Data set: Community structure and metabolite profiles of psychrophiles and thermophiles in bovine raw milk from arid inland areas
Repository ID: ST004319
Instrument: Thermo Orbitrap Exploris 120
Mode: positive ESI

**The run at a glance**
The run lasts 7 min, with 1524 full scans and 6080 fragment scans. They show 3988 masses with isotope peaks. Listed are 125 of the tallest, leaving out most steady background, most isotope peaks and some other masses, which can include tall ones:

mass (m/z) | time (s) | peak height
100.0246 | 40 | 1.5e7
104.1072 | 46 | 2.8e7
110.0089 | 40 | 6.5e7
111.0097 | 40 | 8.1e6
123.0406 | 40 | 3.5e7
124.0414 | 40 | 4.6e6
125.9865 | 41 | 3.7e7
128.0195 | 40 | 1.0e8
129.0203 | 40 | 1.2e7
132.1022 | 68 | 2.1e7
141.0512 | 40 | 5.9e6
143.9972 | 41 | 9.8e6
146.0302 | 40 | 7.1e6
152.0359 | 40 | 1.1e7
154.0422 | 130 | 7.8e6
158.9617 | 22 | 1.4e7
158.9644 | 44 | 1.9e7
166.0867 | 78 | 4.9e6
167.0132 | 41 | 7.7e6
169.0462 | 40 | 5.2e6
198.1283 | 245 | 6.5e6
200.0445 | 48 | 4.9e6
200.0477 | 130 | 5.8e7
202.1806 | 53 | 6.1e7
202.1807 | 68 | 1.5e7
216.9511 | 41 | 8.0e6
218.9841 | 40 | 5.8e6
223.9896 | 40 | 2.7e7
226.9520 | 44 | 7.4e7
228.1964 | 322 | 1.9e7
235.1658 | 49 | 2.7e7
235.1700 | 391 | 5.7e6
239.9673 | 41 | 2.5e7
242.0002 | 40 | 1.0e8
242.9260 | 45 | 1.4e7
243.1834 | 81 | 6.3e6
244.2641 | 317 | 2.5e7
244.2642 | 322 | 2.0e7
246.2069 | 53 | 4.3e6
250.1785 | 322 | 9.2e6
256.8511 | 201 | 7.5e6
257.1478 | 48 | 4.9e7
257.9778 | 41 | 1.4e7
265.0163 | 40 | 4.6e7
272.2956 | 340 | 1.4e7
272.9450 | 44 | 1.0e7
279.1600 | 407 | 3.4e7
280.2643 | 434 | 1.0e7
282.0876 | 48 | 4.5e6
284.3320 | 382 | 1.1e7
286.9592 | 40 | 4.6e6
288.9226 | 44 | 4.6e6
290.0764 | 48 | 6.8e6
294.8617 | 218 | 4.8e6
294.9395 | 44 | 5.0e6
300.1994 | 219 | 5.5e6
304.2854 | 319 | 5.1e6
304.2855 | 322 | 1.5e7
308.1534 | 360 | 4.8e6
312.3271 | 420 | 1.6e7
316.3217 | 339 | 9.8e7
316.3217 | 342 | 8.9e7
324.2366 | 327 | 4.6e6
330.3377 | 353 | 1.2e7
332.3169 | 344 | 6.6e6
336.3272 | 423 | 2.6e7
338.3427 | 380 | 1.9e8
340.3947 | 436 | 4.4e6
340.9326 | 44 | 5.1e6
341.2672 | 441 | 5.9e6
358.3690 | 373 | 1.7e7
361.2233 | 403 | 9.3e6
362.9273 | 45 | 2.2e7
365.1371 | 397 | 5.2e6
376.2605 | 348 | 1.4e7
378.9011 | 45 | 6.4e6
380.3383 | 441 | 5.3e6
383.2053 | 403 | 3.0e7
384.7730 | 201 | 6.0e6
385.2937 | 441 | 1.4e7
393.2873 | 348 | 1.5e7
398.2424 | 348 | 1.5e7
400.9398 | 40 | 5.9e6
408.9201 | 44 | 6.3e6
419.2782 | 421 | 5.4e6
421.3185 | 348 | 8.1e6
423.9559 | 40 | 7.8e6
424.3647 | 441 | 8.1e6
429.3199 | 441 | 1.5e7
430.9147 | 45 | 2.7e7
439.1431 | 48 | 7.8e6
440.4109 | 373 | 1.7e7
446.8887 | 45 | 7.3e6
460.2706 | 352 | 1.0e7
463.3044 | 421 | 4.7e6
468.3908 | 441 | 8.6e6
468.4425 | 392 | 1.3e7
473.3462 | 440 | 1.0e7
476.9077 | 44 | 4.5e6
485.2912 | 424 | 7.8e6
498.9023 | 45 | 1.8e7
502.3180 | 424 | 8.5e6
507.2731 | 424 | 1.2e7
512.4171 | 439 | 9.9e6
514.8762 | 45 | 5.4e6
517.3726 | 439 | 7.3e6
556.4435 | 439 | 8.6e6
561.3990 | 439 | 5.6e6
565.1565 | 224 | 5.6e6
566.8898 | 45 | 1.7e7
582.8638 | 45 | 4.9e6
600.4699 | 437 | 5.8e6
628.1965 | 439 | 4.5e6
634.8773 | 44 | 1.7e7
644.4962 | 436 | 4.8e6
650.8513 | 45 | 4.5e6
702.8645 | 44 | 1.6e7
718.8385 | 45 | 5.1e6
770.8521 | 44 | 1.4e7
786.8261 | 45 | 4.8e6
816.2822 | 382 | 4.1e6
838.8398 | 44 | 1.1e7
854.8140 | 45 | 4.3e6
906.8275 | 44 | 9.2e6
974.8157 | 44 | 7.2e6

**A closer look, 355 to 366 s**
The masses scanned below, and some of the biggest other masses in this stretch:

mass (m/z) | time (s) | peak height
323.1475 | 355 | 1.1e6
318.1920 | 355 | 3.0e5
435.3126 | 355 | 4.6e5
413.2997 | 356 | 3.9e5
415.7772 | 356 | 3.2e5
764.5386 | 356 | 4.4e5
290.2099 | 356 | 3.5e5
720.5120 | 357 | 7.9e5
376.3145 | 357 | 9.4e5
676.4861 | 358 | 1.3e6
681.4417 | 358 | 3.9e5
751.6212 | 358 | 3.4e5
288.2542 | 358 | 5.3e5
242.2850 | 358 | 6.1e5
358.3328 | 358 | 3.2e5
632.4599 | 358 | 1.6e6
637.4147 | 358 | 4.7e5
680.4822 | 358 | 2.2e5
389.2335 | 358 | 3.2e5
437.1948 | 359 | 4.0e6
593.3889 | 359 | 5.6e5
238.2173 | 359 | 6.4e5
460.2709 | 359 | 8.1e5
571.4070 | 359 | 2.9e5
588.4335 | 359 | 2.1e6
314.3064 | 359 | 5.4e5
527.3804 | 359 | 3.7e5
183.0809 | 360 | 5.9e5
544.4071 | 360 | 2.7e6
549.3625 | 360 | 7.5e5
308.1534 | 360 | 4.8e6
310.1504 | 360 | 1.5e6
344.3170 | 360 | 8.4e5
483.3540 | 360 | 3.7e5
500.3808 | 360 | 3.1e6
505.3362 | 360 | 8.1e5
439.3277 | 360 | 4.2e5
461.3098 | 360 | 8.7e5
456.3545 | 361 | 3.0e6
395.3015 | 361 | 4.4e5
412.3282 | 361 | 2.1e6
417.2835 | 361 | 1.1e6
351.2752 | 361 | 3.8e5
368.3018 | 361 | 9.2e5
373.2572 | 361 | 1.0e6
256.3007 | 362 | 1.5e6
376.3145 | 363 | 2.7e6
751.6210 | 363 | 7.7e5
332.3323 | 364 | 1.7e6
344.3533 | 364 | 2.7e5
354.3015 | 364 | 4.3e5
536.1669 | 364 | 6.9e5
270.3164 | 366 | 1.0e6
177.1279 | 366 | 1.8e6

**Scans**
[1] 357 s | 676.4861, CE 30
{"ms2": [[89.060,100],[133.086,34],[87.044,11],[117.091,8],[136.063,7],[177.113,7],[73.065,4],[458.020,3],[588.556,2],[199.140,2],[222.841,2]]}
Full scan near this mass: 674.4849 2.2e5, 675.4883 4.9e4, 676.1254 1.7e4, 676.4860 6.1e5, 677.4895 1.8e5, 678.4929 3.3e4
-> Tentatively CCCCCCCCOCCOCCOCCOCCOCCOCCOCCOCCOCCOCCOCCOCCO (C32H66O13, [M+NH4]+).
Chance of each structure for C32H66O13 [M+NH4]+: CCCCCCCCOCCOCCOCCOCCOCCOCCOCCOCCOCCOCCOCCOCCO: 69% | not listed: 31%

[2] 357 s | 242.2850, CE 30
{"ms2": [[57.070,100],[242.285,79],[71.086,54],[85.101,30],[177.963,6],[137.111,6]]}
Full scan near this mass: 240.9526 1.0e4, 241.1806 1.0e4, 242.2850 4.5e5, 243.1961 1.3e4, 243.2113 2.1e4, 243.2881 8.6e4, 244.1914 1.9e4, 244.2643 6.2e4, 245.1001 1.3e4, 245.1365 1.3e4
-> Composition C16H36N+; not identified further. Class: Organonitrogen compounds.

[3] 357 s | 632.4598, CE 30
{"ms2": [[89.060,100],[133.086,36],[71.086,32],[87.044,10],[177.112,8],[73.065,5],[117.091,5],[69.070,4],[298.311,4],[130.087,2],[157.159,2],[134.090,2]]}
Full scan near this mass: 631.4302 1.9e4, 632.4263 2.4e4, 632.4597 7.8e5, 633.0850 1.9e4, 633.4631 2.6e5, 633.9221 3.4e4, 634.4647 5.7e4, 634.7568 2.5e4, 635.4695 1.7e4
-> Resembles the [M+NH4]+ spectrum of Polidocanol (CCCCCCCCCCCCOCCOCCOCCOCCOCCOCCOCCOCCOCCO, m/z 600.4681); the precursor differs by +O2. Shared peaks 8, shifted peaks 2. That gives C30H62O12 ([M+NH4]+). The scaffold is a hypothesis.

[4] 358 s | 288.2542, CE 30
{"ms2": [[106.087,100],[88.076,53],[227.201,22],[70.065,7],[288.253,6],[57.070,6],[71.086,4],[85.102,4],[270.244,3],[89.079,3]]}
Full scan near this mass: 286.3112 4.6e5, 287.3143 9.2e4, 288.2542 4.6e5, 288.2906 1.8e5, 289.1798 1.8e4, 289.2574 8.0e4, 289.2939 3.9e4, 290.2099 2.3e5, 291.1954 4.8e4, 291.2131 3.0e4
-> Peaks explained: 106.087 C4H12NO2+, 88.076 C4H10NO+. Putatively Lauryl diethanolamide (C16H33NO3, [M+H]+): CCCCCCCCCCCC(=O)N(CCO)CCO The spectrum does not place double bonds or branches.

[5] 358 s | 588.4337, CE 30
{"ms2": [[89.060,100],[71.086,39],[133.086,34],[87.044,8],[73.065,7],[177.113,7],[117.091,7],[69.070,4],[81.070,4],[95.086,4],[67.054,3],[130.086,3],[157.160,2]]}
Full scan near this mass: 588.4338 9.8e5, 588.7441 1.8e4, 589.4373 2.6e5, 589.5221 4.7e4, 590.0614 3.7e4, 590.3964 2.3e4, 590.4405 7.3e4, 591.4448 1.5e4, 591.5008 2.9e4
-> Fragments: 89.060 C4H9O2+, 71.086 C5H11+. Ion C28H62NO11+, likely [M+NH4]+ of C28H58O11; structure open. Class: Organooxygen compounds.
Chance of each structure for C28H58O11 [M+NH4]+: CCCCCCCCOCCOCCOCCOCCOCCOCCOCCOCCOCCOCCO: 50% | CCCCC(CC)COCCOCCOCCOCCOCCOCCOCCOCCOCCOCCO: 6% | not listed: 44%

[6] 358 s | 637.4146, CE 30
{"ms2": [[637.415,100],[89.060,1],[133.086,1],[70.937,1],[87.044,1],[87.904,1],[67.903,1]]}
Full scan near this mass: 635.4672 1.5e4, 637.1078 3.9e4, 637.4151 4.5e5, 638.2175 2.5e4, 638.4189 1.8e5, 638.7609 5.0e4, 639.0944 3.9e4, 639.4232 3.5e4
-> Comes out with scan 3, and the two masses fit one molecule, C30H62O12, as [M+NH4]+ there and [M+Na]+ here. [M+Na]+ of C30H62O12; a weak lead is CCCCCCCCOCCOCCOCCOCCOCCOCCOCCOCCOCCOCCOCCO or something close to it. This ion alone may not settle the call.

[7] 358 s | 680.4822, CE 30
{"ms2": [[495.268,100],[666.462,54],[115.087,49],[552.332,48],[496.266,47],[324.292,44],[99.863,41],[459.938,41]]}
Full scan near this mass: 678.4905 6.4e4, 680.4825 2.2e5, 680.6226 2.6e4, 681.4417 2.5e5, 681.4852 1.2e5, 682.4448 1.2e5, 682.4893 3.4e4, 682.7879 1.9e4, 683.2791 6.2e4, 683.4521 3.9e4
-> Ion formula probably C42H67NO4P+. A better scan would help confirm this.

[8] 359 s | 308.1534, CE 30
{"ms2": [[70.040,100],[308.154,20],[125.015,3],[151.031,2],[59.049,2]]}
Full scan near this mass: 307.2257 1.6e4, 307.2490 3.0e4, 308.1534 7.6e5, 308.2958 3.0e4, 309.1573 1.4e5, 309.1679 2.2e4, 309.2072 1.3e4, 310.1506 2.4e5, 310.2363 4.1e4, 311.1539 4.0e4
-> [M+H]+ of Tebuconazole (C16H22ClN3O); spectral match. CC(C)(C)C(O)(CCc1ccc(Cl)cc1)Cn1cncn1

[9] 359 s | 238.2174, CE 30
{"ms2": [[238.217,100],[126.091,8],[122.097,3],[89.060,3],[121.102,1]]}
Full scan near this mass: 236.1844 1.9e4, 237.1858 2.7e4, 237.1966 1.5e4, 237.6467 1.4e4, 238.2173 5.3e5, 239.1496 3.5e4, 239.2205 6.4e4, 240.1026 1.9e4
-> Composition C15H28NO+; not identified further.

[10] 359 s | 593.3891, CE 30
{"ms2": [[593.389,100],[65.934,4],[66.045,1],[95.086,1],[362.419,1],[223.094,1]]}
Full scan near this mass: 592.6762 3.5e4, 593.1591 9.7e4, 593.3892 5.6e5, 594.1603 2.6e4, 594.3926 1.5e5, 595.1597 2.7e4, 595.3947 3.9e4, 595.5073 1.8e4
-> Comes out with scan 5, and the two masses fit one molecule, C28H58O11, as [M+NH4]+ there and [M+Na]+ here. That would make the ion C28H58NaO11+.

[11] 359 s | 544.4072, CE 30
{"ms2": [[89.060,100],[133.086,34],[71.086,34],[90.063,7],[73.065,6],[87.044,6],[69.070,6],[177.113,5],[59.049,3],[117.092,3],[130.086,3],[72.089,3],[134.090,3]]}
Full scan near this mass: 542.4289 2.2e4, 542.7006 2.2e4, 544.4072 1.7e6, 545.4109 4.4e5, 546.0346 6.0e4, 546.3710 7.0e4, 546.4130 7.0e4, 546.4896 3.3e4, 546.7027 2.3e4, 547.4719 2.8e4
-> Tentatively CCCCCCCCOCCOCCOCCOCCOCCOCCOCCOCCOCCO (C26H54O10, [M+NH4]+). Class: Organooxygen compounds.
Chance of each structure for C26H54O10 [M+NH4]+: CCCCCCCCOCCOCCOCCOCCOCCOCCOCCOCCOCCO: 62% | CCCCC(CC)COCCOCCOCCOCCOCCOCCOCCOCCOCCO: 4% | not listed: 34%

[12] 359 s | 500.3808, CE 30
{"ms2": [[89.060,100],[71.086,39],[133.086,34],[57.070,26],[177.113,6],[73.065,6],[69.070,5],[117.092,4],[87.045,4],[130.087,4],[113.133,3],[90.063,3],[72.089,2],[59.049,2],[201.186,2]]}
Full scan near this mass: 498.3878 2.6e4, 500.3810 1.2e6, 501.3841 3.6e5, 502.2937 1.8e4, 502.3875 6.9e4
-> Peaks explained: 133.086 C6H13O3+, 89.060 C4H9O2+, 71.086 C5H11+, 57.070 C4H9+. Tentatively CCCCCCCCOCCOCCOCCOCCOCCOCCOCCOCCO (C24H50O9, [M+NH4]+). Class: Organooxygen compounds.
Chance of each structure for C24H50O9 [M+NH4]+: CCCCCCCCOCCOCCOCCOCCOCCOCCOCCOCCO: 65% | not listed: 35%

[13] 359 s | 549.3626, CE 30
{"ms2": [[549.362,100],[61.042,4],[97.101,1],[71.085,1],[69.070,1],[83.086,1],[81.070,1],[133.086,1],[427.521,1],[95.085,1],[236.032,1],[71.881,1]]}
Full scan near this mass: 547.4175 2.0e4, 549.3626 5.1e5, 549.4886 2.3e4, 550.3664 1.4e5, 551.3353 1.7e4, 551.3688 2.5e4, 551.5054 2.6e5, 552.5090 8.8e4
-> Appears at about the same time as scan 11, and the two masses fit one molecule, C26H54O10, as [M+NH4]+ there and [M+Na]+ here. So this ion is probably C26H54NaO10+.

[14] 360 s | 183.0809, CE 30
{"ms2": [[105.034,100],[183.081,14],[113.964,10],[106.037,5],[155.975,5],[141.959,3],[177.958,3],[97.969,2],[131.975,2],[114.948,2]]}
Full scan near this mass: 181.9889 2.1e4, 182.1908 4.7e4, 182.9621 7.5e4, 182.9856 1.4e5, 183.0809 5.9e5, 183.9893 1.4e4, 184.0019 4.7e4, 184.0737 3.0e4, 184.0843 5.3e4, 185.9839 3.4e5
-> Benzophenone, O=C(c1ccccc1)c1ccccc1; C13H10O, [M+H]+. No standard was run. Class: Benzene and substituted derivatives.
Chance of each structure for C13H10O [M+H]+: Benzophenone, O=C(c1ccccc1)c1ccccc1: 94% | not listed: 6%

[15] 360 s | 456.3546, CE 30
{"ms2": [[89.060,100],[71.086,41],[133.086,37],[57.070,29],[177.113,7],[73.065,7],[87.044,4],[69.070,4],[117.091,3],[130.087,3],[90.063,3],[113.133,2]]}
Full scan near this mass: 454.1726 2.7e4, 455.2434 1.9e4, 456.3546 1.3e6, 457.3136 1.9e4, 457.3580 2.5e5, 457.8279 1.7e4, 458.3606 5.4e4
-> Fragments: 133.086 C6H13O3+, 89.060 C4H9O2+, 71.086 C5H11+. Ion C22H50NO8+, likely [M+NH4]+ of C22H46O8; structure open. Class: Organooxygen compounds.
Chance of each structure for C22H46O8 [M+NH4]+: CCCCCCCCOCCOCCOCCOCCOCCOCCOCCO: 47% | CCCCC(CC)COCCOCCOCCOCCOCCOCCOCCO: 9% | not listed: 44%

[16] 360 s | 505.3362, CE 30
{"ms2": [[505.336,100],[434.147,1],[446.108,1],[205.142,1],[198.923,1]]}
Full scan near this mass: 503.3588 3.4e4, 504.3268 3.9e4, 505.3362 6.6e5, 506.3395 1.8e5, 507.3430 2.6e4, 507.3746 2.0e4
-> Appears at about the same time as scan 12, and the two masses fit one molecule, C24H50O9, as [M+NH4]+ there and [M+Na]+ here. That would make the ion C24H50NaO9+.

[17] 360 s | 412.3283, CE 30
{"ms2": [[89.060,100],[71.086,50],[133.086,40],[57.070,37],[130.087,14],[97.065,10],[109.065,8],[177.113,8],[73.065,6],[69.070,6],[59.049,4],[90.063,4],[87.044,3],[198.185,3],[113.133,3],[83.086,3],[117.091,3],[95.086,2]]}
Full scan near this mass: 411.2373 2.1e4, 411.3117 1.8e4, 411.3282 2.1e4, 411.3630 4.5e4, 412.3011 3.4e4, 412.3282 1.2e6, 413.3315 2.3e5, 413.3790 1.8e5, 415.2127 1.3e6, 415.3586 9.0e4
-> Ion C20H46NO7+, likely [M+NH4]+ of C20H42O7; structure open. Class: Organooxygen compounds.
Chance of each structure for C20H42O7 [M+NH4]+: CCCCCCCCOCCOCCOCCOCCOCCOCCO: 47% | CCCCC(CC)COCCOCCOCCOCCOCCOCCO: 4% | not listed: 49%

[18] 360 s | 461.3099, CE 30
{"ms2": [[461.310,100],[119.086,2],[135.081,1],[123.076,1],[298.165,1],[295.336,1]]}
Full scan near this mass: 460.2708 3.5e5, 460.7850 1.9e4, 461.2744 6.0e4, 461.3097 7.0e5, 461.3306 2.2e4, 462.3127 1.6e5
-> Comes out with scan 15, and together they fit one molecule, C22H46O8, as [M+NH4]+ there and [M+Na]+ here. The ion is then C22H46NaO8+.

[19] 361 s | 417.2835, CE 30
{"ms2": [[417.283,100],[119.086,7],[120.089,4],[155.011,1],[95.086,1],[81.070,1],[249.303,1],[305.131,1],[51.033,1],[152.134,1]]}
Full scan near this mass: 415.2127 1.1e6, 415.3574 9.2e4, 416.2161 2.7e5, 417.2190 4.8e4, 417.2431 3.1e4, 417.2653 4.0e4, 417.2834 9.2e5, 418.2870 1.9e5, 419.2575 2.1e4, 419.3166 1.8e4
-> Appears at about the same time as scan 17, and together they fit one molecule, C20H42O7, as [M+NH4]+ there and [M+Na]+ here. So this ion is probably C20H42NaO7+.

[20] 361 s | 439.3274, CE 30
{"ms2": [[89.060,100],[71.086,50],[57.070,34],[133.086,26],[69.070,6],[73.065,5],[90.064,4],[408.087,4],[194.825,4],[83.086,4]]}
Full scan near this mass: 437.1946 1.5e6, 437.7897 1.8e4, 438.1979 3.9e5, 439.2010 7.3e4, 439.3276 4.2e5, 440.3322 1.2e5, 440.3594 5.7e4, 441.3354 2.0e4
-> Appears at about the same time as scan 15, and the two masses fit one molecule, C22H46O8, as [M+NH4]+ there and [M+H]+ here. So this ion is probably C22H47O8+.
Chance of each structure for C22H46O8 [M+H]+: CCCCCCCCOCCOCCOCCOCCOCCOCCOCCO: 41% | not listed: 59%

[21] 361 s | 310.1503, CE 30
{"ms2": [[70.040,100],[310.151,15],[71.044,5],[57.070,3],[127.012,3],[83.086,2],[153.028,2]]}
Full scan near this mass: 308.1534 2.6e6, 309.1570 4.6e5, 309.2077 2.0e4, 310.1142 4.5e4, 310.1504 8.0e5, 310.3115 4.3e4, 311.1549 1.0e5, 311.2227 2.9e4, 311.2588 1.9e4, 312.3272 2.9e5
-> Tebuconazole, CC(C)(C)C(O)(CCc1ccc(Cl)cc1)Cn1cncn1; C16H22ClN3O, [M+H]+. No standard was run. Class: Benzene and substituted derivatives. The selected precursor is its M+2 isotope peak.

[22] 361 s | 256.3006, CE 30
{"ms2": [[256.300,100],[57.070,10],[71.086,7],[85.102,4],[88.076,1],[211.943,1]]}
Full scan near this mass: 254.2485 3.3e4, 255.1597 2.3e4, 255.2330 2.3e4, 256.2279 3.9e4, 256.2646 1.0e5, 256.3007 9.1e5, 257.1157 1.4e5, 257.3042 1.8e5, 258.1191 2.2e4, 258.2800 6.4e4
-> Composition C17H38N+; not identified further. Class: Organonitrogen compounds.

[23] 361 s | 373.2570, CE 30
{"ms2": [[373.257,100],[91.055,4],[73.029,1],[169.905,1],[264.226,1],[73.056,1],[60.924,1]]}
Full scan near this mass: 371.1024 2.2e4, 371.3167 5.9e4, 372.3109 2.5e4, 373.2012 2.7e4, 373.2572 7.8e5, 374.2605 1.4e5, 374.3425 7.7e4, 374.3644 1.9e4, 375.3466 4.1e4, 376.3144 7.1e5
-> Ion C18H38NaO6+, likely [M+Na]+ of C18H38O6; structure open. Class: Organooxygen compounds. This ion alone may not settle the call.

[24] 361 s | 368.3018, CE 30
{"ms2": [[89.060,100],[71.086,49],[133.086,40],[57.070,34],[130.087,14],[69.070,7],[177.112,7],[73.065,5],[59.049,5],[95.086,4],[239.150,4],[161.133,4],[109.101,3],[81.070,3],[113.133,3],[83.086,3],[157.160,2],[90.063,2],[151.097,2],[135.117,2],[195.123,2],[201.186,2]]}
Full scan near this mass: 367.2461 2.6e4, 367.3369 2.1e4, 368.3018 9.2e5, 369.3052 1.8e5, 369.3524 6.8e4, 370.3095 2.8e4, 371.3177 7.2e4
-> Comes out with scan 23, and together they fit one molecule, C18H38O6, as [M+Na]+ there and [M+NH4]+ here. The ion is then C18H42NO6+.
Chance of each structure for C18H38O6 [M+NH4]+: 3,6,9,12,15-Pentaoxatricosan-1-ol, CCCCCCCCOCCOCCOCCOCCOCCO: 29% | CCC(C)CCCCOCCOCCOCCOCCOCCO: 11% | not listed: 60%

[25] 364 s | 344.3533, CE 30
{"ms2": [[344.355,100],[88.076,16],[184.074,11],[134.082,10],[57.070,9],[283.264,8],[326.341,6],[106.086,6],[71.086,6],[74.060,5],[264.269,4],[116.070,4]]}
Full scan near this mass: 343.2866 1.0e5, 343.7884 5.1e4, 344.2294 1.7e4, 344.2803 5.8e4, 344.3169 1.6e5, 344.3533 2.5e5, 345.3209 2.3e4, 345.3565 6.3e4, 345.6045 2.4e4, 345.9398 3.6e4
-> By mass alone: 134.082 C5H12NO3+, 106.086 C4H12NO2+, 88.076 C4H10NO+, 71.086 C5H11+, 57.070 C4H9+. The spectrum may be mixed.

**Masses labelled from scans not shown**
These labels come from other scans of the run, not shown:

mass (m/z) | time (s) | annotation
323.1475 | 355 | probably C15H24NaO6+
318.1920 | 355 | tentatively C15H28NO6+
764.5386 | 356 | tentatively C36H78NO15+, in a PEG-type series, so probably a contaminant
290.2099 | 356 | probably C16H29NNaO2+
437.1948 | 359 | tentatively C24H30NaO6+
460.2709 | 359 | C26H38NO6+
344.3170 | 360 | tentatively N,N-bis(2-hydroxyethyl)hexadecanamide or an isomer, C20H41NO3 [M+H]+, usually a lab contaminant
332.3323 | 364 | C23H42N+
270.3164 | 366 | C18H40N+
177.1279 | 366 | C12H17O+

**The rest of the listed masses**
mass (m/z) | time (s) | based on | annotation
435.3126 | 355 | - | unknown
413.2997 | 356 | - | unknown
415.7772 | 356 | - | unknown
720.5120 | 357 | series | likely an ethoxylated polymer, in a series with steps of C2H4O
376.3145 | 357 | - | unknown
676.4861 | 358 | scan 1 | tentatively CCCCCCCCOCCOCCOCCOCCOCCOCCOCCOCCOCCOCCOCCOCCO, C32H66O13 [M+NH4]+, usually a lab contaminant
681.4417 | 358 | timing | probably [M+Na]+ of the molecule that gives 676.4861 (C32H66O13), usually a lab contaminant
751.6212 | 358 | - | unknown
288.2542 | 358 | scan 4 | putatively Lauryl diethanolamide or an isomer, C16H33NO3 [M+H]+, usually a lab contaminant
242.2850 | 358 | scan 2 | C16H36N+
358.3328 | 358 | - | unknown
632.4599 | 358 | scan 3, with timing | probably [M+NH4]+ of the molecule that gives 637.4147 (tentatively CCCCCCCCOCCOCCOCCOCCOCCOCCOCCOCCOCCOCCOCCO or an isomer), usually a lab contaminant
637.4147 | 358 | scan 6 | tentatively CCCCCCCCOCCOCCOCCOCCOCCOCCOCCOCCOCCOCCOCCO or an isomer, C30H62O12 [M+Na]+, usually a lab contaminant
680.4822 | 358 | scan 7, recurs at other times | tentatively C42H67NO4P+ (perhaps background, or a peak's tail)
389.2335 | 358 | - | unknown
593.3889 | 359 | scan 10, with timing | probably [M+Na]+ of the molecule that gives 588.4335 (C28H58O11), in a PEG-type series, so probably a contaminant
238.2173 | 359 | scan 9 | C15H28NO+
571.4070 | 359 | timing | probably [M+H]+ of the molecule that gives 588.4335 (C28H58O11), in a PEG-type series, so probably a contaminant
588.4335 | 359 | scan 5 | probably C28H58O11 [M+NH4]+, in a PEG-type series, so probably a contaminant
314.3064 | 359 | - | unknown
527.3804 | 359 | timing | probably [M+H]+ of the molecule that gives 544.4071 (tentatively CCCCCCCCOCCOCCOCCOCCOCCOCCOCCOCCOCCO), usually a lab contaminant
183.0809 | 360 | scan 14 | Benzophenone, C13H10O [M+H]+, usually a lab contaminant
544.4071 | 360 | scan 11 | tentatively CCCCCCCCOCCOCCOCCOCCOCCOCCOCCOCCOCCO, C26H54O10 [M+NH4]+, usually a lab contaminant
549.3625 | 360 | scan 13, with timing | probably [M+Na]+ of the molecule that gives 544.4071 (tentatively CCCCCCCCOCCOCCOCCOCCOCCOCCOCCOCCOCCO), usually a lab contaminant
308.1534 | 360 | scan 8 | putatively Tebuconazole, C16H22ClN3O [M+H]+
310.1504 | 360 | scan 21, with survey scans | probably an isotope peak of 308.1534
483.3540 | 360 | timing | probably [M+H]+ of the molecule that gives 500.3808 (tentatively CCCCCCCCOCCOCCOCCOCCOCCOCCOCCOCCO), usually a lab contaminant
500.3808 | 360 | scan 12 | tentatively CCCCCCCCOCCOCCOCCOCCOCCOCCOCCOCCO, C24H50O9 [M+NH4]+, usually a lab contaminant
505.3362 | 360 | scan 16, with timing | probably [M+Na]+ of the molecule that gives 500.3808 (tentatively CCCCCCCCOCCOCCOCCOCCOCCOCCOCCOCCO), usually a lab contaminant
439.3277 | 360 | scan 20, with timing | probably [M+H]+ of the molecule that gives 456.3545 (C22H46O8), in a PEG-type series, so probably a contaminant
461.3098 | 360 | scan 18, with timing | probably [M+Na]+ of the molecule that gives 456.3545 (C22H46O8), in a PEG-type series, so probably a contaminant
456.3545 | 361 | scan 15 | probably C22H46O8 [M+NH4]+, in a PEG-type series, so probably a contaminant
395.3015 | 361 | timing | probably [M+H]+ of the molecule that gives 412.3282 (C20H42O7), in a PEG-type series, so probably a contaminant
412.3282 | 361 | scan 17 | probably C20H42O7 [M+NH4]+, in a PEG-type series, so probably a contaminant
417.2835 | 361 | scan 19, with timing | probably [M+Na]+ of the molecule that gives 412.3282 (C20H42O7), in a PEG-type series, so probably a contaminant
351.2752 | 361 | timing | probably [M+H]+ of the molecule that gives 373.2572 (C18H38O6), in a PEG-type series, so probably a contaminant
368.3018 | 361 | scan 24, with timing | probably [M+NH4]+ of the molecule that gives 373.2572 (C18H38O6), in a PEG-type series, so probably a contaminant
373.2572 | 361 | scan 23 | probably C18H38O6 [M+Na]+, in a PEG-type series, so probably a contaminant
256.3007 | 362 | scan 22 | C17H38N+
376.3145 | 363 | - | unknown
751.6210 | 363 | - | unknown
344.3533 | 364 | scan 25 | unknown
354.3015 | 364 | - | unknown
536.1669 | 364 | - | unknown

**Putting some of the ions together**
- At 358 s, 2 masses probably come from one molecule, tentatively CCCCCCCCOCCOCCOCCOCCOCCOCCOCCOCCOCCOCCOCCOCCO (C32H66O13), usually a lab contaminant: 676.4861 [M+NH4]+ and 681.4417 [M+Na]+.
- At 358 s, 2 masses probably come from one molecule, tentatively CCCCCCCCOCCOCCOCCOCCOCCOCCOCCOCCOCCOCCOCCO or an isomer (C30H62O12), usually a lab contaminant: 637.4147 [M+Na]+ and 632.4599 [M+NH4]+.
- At 359 s, 3 masses probably come from one molecule, C28H58O11, in a PEG-type series, so probably a contaminant: 588.4335 [M+NH4]+, 571.4070 [M+H]+ and 593.3889 [M+Na]+.
- At 360 s, 3 masses probably come from one molecule, tentatively CCCCCCCCOCCOCCOCCOCCOCCOCCOCCOCCOCCO (C26H54O10), usually a lab contaminant: 544.4071 [M+NH4]+, 527.3804 [M+H]+ and 549.3625 [M+Na]+.
- At 360 s, 3 masses probably come from one molecule, tentatively CCCCCCCCOCCOCCOCCOCCOCCOCCOCCOCCO (C24H50O9), usually a lab contaminant: 500.3808 [M+NH4]+, 483.3540 [M+H]+ and 505.3362 [M+Na]+.
- At 361 s, 3 masses probably come from one molecule, C22H46O8, in a PEG-type series, so probably a contaminant: 456.3545 [M+NH4]+, 439.3277 [M+H]+ and 461.3098 [M+Na]+.
- At 361 s, 3 masses probably come from one molecule, C20H42O7, in a PEG-type series, so probably a contaminant: 412.3282 [M+NH4]+, 395.3015 [M+H]+ and 417.2835 [M+Na]+.
- At 361 s, 3 masses probably come from one molecule, C18H38O6, in a PEG-type series, so probably a contaminant: 373.2572 [M+Na]+, 351.2752 [M+H]+ and 368.3018 [M+NH4]+.